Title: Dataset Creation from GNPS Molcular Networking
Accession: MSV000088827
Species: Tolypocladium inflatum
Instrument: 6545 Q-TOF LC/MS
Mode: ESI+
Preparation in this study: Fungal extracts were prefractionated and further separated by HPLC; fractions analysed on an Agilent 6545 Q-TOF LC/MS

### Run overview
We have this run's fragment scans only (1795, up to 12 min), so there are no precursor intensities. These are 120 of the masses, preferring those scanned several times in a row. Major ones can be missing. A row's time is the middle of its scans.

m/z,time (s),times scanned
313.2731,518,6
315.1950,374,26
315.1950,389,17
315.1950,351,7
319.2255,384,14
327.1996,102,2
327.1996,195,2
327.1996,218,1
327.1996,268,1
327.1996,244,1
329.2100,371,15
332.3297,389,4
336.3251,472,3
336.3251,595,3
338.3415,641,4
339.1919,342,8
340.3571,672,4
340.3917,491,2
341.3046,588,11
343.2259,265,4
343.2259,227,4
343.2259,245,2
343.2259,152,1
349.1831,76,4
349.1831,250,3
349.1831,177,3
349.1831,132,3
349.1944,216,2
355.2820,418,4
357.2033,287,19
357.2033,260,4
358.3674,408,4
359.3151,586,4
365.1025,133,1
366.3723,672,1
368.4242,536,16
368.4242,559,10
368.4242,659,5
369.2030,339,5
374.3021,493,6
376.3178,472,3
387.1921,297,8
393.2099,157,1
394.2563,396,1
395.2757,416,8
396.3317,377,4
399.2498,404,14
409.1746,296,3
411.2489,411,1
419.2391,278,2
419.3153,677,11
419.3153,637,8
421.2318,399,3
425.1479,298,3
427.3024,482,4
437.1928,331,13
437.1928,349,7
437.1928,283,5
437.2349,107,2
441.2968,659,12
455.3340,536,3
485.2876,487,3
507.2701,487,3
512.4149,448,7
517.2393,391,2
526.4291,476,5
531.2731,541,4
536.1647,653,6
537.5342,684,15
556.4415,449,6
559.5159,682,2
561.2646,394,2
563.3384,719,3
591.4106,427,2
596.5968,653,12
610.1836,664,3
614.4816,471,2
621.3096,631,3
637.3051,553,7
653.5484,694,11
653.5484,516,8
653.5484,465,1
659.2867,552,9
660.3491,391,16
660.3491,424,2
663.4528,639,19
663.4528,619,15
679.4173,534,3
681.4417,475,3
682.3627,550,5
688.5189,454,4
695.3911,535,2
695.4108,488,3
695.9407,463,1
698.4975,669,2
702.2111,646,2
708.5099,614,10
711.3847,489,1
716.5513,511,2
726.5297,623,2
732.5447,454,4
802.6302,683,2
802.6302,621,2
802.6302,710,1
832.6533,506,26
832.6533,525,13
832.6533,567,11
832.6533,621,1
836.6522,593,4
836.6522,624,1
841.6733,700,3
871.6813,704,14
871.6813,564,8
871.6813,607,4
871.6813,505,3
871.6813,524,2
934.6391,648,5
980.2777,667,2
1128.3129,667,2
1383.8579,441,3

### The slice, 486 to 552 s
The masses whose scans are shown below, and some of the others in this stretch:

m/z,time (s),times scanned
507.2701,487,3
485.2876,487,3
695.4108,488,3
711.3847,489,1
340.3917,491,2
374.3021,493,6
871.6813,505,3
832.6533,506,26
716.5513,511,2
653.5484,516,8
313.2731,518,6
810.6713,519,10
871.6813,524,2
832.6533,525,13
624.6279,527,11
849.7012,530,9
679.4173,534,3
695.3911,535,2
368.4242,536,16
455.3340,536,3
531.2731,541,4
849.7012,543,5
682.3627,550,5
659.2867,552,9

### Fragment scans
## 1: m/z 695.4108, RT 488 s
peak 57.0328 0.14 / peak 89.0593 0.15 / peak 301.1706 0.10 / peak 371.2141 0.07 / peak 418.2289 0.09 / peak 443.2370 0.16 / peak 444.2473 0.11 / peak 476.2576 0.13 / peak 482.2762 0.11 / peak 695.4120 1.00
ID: By mass alone: 89.0593 C4H9O2+, 57.0328 C3H5O+. No formula scored well. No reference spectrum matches.

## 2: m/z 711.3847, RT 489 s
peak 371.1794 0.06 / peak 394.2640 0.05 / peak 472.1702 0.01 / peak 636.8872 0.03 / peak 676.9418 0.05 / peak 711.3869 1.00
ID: Ion formula probably C42H56NaO8+.
Peak assignments:
  m/z 371.1794 C29H23+
  m/z 711.3869 precursor
Chance of each structure for C42H56O8 [M+Na]+:
  CC(=O)OC12C(OC(=O)C=C(C)C=CC=C(C)C=CC3=C(C)CCCC3(C)C)C(C)C3(O)C(C=C(CO)CC4(O)C(=O)C(C)=CC43)C1C2(C)C: 29%
  other: 71%

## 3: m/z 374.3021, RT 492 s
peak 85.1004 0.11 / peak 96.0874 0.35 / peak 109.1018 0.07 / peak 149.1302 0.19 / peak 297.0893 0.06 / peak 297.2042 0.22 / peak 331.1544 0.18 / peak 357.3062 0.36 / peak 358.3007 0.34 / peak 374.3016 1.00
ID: By mass alone: 109.1018 C8H13+, 85.1004 C6H13+. No formula scored well. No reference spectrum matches.

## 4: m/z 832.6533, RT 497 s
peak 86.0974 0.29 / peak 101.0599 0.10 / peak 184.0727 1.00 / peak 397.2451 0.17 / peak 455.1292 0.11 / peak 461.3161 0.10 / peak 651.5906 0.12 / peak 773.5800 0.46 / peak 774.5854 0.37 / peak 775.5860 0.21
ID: Precursor loses C3H9N to 773.5800. By mass alone: 101.0599 C5H9O2+. No formula scored well. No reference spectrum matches.

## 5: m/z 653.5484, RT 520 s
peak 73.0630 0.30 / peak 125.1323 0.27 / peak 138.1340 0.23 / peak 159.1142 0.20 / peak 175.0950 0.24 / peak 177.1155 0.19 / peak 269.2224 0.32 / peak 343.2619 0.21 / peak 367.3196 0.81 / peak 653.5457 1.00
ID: Ion formula probably C43H73O4+.

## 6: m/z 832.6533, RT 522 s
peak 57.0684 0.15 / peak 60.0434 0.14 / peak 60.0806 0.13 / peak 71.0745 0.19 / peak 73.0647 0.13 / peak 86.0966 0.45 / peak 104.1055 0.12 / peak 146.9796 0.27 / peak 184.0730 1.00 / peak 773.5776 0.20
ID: Precursor loses C3H9N to 773.5776. By mass alone: 86.0966 C5H12N+, 60.0806 C3H10N+, 60.0434 C2H6NO+. No formula scored well. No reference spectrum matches.

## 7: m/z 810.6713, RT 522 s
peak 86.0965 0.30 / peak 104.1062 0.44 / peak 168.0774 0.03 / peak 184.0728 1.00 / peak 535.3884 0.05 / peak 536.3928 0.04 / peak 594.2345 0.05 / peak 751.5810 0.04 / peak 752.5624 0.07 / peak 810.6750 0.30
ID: By mass alone: 104.1062 C5H14NO+, 86.0965 C5H12N+. No formula scored well. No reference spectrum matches.

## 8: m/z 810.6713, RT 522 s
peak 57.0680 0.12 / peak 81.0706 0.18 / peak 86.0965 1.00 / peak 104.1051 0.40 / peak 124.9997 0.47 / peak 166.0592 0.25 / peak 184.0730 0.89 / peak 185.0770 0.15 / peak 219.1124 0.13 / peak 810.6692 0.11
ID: By mass alone: 86.0965 C5H12N+, 81.0706 C6H9+. No formula scored well. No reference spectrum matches.

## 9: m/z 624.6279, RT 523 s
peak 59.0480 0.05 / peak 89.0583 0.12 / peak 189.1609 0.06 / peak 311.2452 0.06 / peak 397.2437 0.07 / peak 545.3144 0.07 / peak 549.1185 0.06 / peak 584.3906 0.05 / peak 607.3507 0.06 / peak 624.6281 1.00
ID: Ion formula probably C40H82NO3+. A better scan would help confirm this.

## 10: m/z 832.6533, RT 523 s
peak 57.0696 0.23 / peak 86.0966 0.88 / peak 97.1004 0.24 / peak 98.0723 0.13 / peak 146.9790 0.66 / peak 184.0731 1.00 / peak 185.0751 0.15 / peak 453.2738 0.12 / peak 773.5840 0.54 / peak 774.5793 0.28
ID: A weak lead: PC O-42:5, C50H92NO7P, [M+H-H2O]+.
Peak assignments:
  m/z 57.0696 C4H9+
  m/z 86.0966 C5H12N+
  m/z 97.1004 C7H13+
  m/z 184.0731 C5H15NO4P+
  m/z 453.2738 C25H42O5P+
  m/z 773.5840 C47H82O6P+
  m/z 774.5793 C46H81NO6P+

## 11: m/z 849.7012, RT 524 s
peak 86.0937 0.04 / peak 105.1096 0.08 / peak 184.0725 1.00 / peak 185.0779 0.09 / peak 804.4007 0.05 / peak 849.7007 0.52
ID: Ion formula probably C47H98N2O8P+. A better scan would help confirm this.
Peak assignments:
  m/z 184.0725 C5H15NO4P+
  m/z 849.7007 precursor

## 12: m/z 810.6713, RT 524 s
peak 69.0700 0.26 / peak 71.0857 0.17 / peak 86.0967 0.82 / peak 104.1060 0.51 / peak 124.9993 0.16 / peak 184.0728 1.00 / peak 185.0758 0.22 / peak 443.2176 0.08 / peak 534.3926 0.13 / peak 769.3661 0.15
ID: By mass alone: 104.1060 C5H14NO+, 86.0967 C5H12N+, 71.0857 C5H11+, 69.0700 C5H9+. No formula scored well. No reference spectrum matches.

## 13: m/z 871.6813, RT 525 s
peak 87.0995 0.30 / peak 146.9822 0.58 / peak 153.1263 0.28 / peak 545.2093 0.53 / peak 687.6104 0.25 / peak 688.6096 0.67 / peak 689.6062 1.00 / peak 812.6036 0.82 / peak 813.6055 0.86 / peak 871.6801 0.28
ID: Ion formula probably C47H97N2NaO8P+. This ion alone may not settle the call.
Peak assignments:
  m/z 146.9822 C2H5NaO4P+
  m/z 153.1263 C10H17O+
  m/z 813.6055 C43H87N2NaO8P+
  m/z 871.6801 precursor

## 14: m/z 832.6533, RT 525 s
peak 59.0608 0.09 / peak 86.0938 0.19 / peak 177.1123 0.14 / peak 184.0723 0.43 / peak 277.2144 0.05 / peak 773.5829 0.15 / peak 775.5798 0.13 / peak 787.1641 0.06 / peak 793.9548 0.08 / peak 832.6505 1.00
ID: Precursor loses C3H9N to 773.5829. By mass alone: 59.0608 C2H7N2+. No formula scored well. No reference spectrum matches.

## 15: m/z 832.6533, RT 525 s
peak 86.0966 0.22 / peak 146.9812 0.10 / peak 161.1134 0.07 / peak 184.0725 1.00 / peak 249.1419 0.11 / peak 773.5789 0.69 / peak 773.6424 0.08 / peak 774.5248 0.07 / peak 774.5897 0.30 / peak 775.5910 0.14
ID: Precursor loses C3H9N to 773.5789. By mass alone: 86.0966 C5H12N+. No formula scored well. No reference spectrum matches.

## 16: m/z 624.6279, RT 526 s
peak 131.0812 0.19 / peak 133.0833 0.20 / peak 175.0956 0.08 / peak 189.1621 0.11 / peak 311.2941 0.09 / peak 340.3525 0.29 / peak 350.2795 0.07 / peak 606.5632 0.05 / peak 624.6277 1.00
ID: Ion formula C40H82NO3+; adduct and structure open. A better scan would help confirm this.

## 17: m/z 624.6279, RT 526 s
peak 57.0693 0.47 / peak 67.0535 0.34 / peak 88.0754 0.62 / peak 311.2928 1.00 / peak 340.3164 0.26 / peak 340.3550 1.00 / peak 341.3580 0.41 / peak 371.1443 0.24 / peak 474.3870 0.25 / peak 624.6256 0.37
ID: Ion formula probably C40H82NO3+.
Peak assignments:
  m/z 57.0693 C4H9+
  m/z 67.0535 C5H7+
  m/z 88.0754 C4H10NO+
  m/z 311.2928 C20H39O2+
  m/z 340.3550 C22H46NO+
  m/z 624.6256 precursor

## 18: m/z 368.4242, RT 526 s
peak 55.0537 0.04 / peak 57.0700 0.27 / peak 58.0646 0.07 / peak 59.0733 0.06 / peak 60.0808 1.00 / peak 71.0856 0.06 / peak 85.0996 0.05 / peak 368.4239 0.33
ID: Likely docosyl(trimethyl)azanium, CCCCCCCCCCCCCCCCCCCCCC[N+](C)(C)C or a close isomer (C25H54N, [M]+). Likely class: Organonitrogen compounds.
Peak assignments:
  m/z 55.0537 C4H7+
  m/z 57.0700 C4H9+
  m/z 58.0646 C3H8N+
  m/z 60.0808 C3H10N+
  m/z 71.0856 C5H11+
  m/z 368.4239 precursor

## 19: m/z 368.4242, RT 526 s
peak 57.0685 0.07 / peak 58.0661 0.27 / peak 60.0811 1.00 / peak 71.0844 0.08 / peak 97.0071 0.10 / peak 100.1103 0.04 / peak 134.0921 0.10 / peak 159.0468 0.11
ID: [M]+ of C25H54N; a weak lead is docosyl(trimethyl)azanium, CCCCCCCCCCCCCCCCCCCCCC[N+](C)(C)C or something close to it. Likely class: Organonitrogen compounds. A better scan would help confirm this.
Peak assignments:
  m/z 60.0811 C3H10N+
  m/z 71.0844 C5H11+

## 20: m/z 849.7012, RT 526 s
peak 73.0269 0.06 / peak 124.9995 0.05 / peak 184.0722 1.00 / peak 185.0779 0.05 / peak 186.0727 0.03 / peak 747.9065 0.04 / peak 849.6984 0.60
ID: Ion formula C47H98N2O8P+; adduct and structure open. A better scan would help confirm this.
Peak assignments:
  m/z 124.9995 C2H6O4P+
  m/z 184.0722 C5H15NO4P+
  m/z 849.6984 precursor

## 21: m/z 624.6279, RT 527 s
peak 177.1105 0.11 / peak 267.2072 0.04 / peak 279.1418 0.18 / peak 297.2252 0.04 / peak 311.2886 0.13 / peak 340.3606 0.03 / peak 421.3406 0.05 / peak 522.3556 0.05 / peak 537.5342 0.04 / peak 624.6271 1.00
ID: Ion formula probably C40H82NO3+. A better scan would help confirm this.

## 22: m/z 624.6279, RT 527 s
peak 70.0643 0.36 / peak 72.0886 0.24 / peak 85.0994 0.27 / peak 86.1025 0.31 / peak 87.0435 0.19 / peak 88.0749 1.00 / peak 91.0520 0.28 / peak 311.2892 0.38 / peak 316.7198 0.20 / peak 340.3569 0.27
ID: Ion formula probably C40H82NO3+. Some main peaks are unassigned, so the spectrum may be mixed.

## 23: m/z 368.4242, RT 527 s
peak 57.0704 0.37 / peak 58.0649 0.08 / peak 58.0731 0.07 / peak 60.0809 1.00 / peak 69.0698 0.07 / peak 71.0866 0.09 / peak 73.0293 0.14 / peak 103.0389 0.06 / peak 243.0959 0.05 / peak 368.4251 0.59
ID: Likely docosyl(trimethyl)azanium, CCCCCCCCCCCCCCCCCCCCCC[N+](C)(C)C or a close isomer (C25H54N, [M]+). Likely class: Organonitrogen compounds.
Peak assignments:
  m/z 57.0704 C4H9+
  m/z 58.0649 C3H8N+
  m/z 60.0809 C3H10N+
  m/z 69.0698 C5H9+
  m/z 368.4251 precursor

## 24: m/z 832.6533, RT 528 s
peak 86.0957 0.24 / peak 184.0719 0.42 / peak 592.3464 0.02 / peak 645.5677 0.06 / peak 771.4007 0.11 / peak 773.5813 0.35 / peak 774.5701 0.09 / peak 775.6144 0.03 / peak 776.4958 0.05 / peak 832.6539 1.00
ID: Precursor loses C3H9N to 773.5813. By mass alone: 86.0957 C5H12N+. No formula scored well. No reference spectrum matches.

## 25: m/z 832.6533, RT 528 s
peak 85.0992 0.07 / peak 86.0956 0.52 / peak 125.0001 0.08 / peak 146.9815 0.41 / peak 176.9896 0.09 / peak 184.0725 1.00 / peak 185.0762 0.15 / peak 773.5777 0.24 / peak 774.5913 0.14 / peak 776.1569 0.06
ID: Precursor loses C3H9N to 773.5777. By mass alone: 86.0956 C5H12N+. No formula scored well. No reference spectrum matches.

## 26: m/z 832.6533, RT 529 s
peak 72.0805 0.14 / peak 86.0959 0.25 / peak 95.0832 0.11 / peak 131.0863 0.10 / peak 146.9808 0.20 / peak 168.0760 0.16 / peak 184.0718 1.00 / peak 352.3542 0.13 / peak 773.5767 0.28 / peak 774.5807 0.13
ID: Precursor loses C3H9N to 773.5767. By mass alone: 168.0760 C7H10N3O2+, 131.0863 C10H11+, 86.0959 C5H12N+, 72.0805 C4H10N+. No formula scored well. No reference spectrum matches.

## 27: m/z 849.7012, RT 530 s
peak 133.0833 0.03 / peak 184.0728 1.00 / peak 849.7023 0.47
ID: A weak lead: PC 39:0, C47H94NO8P, [M+NH4]+.
Peak assignments:
  m/z 184.0728 C5H15NO4P+
  m/z 849.7023 precursor

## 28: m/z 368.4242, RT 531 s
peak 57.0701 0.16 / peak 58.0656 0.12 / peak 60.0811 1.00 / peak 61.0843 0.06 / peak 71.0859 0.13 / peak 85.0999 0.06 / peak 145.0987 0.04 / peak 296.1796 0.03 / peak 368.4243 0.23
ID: Likely docosyl(trimethyl)azanium, CCCCCCCCCCCCCCCCCCCCCC[N+](C)(C)C or a close isomer (C25H54N, [M]+). Likely class: Organonitrogen compounds.
Peak assignments:
  m/z 57.0701 C4H9+
  m/z 58.0656 C3H8N+
  m/z 60.0811 C3H10N+
  m/z 71.0859 C5H11+
  m/z 368.4243 precursor

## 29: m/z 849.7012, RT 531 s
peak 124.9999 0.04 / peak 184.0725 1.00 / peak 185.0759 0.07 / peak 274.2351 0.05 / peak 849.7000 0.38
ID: Ion formula C47H98N2O8P+; adduct and structure open. Likely class: Glycerophospholipids.
Peak assignments:
  m/z 124.9999 C2H6O4P+
  m/z 184.0725 C5H15NO4P+
  m/z 849.7000 precursor

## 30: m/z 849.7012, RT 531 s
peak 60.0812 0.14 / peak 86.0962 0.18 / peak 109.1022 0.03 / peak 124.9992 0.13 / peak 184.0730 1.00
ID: Ion formula C47H98N2O8P+; adduct and structure open. Likely class: Glycerophospholipids.
Peak assignments:
  m/z 60.0812 C3H10N+
  m/z 86.0962 C5H12N+
  m/z 124.9992 C2H6O4P+
  m/z 184.0730 C5H15NO4P+

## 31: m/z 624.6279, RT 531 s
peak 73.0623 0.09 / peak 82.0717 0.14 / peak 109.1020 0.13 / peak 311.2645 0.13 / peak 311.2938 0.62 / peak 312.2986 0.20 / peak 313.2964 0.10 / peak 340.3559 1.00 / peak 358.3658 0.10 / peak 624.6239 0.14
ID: Likely formula C40H81NO3 ([M+H]+, ion C40H82NO3+).
Peak assignments:
  m/z 109.1020 C8H13+
  m/z 311.2938 C20H39O2+
  m/z 340.3559 C22H46NO+
  m/z 358.3658 C22H48NO2+
  m/z 624.6239 precursor
Chance of each structure for C40H81NO3 [M+H]+:
  2-[2-hydroxyethyl(octadecyl)amino]ethyl octadecanoate, CCCCCCCCCCCCCCCCCCN(CCO)CCOC(=O)CCCCCCCCCCCCCCCCC: 53%
  other: 47%

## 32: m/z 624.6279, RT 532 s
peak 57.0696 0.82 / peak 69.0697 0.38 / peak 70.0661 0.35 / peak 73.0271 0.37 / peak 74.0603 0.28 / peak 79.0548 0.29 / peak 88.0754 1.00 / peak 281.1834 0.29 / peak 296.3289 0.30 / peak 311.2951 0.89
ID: Ion formula C40H82NO3+; adduct and structure open.
Peak assignments:
  m/z 57.0696 C4H9+
  m/z 69.0697 C5H9+
  m/z 70.0661 C4H8N+
  m/z 74.0603 C3H8NO+
  m/z 79.0548 C6H7+
  m/z 88.0754 C4H10NO+
  m/z 296.3289 C20H42N+
  m/z 311.2951 C20H39O2+
Chance of each structure for C40H81NO3 [M+H]+:
  2-[2-hydroxyethyl(octadecyl)amino]ethyl octadecanoate, CCCCCCCCCCCCCCCCCCN(CCO)CCOC(=O)CCCCCCCCCCCCCCCCC: 45%
  other: 55%

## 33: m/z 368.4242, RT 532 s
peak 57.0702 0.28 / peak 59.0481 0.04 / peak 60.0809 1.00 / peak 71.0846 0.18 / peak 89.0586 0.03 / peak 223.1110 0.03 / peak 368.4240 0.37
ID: Likely docosyl(trimethyl)azanium, CCCCCCCCCCCCCCCCCCCCCC[N+](C)(C)C or a close isomer (C25H54N, [M]+). Likely class: Organonitrogen compounds.
Peak assignments:
  m/z 57.0702 C4H9+
  m/z 60.0809 C3H10N+
  m/z 71.0846 C5H11+
  m/z 368.4240 precursor

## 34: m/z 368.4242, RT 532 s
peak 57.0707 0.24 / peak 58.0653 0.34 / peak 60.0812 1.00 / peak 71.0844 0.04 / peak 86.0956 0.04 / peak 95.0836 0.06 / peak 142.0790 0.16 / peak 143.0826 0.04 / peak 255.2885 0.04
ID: Likely docosyl(trimethyl)azanium, CCCCCCCCCCCCCCCCCCCCCC[N+](C)(C)C or a close isomer (C25H54N, [M]+). Likely class: Organonitrogen compounds.
Peak assignments:
  m/z 57.0707 C4H9+
  m/z 58.0653 C3H8N+
  m/z 60.0812 C3H10N+

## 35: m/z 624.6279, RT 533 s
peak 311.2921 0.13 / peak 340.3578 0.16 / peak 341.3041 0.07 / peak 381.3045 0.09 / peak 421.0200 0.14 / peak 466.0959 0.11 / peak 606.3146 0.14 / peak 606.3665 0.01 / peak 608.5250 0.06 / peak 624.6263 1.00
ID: Ion formula probably C40H82NO3+.

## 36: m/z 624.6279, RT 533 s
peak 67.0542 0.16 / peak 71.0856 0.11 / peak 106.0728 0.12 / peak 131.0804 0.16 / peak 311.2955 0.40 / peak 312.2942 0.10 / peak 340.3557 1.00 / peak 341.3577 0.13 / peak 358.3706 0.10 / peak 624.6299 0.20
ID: Ion formula probably C40H82NO3+.
Peak assignments:
  m/z 67.0542 C5H7+
  m/z 71.0856 C5H11+
  m/z 311.2955 C20H39O2+
  m/z 340.3557 C22H46NO+
  m/z 624.6299 precursor

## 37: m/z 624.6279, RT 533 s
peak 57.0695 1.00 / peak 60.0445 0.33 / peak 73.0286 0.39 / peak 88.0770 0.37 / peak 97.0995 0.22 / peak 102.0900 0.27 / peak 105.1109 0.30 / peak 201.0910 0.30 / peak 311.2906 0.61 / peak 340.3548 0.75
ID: Ion formula probably C40H82NO3+.
Peak assignments:
  m/z 57.0695 C4H9+
  m/z 60.0445 C2H6NO+
  m/z 73.0286 C3H5O2+
  m/z 340.3548 C22H46NO+

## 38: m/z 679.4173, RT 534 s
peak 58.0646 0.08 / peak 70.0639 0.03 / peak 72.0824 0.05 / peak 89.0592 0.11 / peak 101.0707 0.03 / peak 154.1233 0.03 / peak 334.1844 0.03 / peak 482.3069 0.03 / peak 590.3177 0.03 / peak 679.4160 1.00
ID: By mass alone: 154.1233 C9H16NO+, 101.0707 C4H9N2O+, 89.0592 C4H9O2+, 58.0646 C3H8N+. No formula scored well. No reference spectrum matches.

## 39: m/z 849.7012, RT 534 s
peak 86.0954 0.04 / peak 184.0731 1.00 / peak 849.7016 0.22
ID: Ion formula C47H98N2O8P+; adduct and structure open. Likely class: Glycerophospholipids.
Peak assignments:
  m/z 86.0954 C5H12N+
  m/z 184.0731 C5H15NO4P+
  m/z 849.7016 precursor

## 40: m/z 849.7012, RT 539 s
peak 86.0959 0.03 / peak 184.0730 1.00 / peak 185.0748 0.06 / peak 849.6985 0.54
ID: Ion formula C47H98N2O8P+; adduct and structure open.
Peak assignments:
  m/z 184.0730 C5H15NO4P+
  m/z 849.6985 precursor

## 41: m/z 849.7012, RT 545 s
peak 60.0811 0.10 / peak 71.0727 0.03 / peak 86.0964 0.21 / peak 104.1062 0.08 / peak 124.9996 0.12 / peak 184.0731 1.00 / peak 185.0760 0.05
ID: Ion formula C47H98N2O8P+; adduct and structure open. Likely class: Glycerophospholipids.
Peak assignments:
  m/z 60.0811 C3H10N+
  m/z 86.0964 C5H12N+
  m/z 104.1062 C5H14NO+
  m/z 124.9996 C2H6O4P+
  m/z 184.0731 C5H15NO4P+

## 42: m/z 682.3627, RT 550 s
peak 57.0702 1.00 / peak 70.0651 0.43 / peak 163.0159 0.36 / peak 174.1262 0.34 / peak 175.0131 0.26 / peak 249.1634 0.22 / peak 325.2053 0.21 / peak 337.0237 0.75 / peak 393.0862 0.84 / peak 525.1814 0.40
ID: Level 4: C37H44FN9O3 | [M+H]+.
Peak assignments:
  m/z 57.0702 C4H9+
  m/z 70.0651 C4H8N+
  m/z 325.2053 C21H26FN2+
  m/z 525.1814 C27H22FN8O3+

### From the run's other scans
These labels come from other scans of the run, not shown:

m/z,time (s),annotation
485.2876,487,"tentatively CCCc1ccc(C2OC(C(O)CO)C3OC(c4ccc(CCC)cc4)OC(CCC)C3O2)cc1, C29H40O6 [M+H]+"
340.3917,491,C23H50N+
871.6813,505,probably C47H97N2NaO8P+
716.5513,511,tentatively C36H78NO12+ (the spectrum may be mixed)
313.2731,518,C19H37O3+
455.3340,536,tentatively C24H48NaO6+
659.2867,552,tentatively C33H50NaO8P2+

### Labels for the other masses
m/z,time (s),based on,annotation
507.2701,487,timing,probably [M+Na]+ of the molecule that gives 485.2876 (C29H40O6)
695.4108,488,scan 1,unassigned
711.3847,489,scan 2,tentatively C42H56NaO8+
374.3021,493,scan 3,unassigned
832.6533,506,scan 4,unassigned
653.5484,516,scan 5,tentatively C43H73O4+
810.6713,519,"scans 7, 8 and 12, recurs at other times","unassigned (perhaps background, or a peak's tail)"
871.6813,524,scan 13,tentatively C47H97N2NaO8P+
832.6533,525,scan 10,"tentatively PC O-42:5, C50H92NO7P [M+H-H2O]+"
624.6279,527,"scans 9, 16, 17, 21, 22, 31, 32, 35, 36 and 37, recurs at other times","probably C40H81NO3 [M+H]+ (perhaps background, or a peak's tail)"
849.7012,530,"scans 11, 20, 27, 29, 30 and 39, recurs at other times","tentatively PC 39:0, C47H94NO8P [M+NH4]+ (perhaps background, or a peak's tail)"
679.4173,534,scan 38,unassigned
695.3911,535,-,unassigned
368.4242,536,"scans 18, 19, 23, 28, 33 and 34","likely docosyl(trimethyl)azanium or an isomer, C25H54N [M]+, usually a lab contaminant"
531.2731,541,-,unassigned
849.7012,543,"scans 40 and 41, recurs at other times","C47H98N2O8P+ (perhaps background, or a peak's tail)"
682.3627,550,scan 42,probably C37H44FN9O3 [M+H]+

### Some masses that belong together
- At 487 s, 2 masses probably come from one molecule, tentatively CCCc1ccc(C2OC(C(O)CO)C3OC(c4ccc(CCC)cc4)OC(CCC)C3O2)cc1 (C29H40O6): 485.2876 [M+H]+ and 507.2701 [M+Na]+.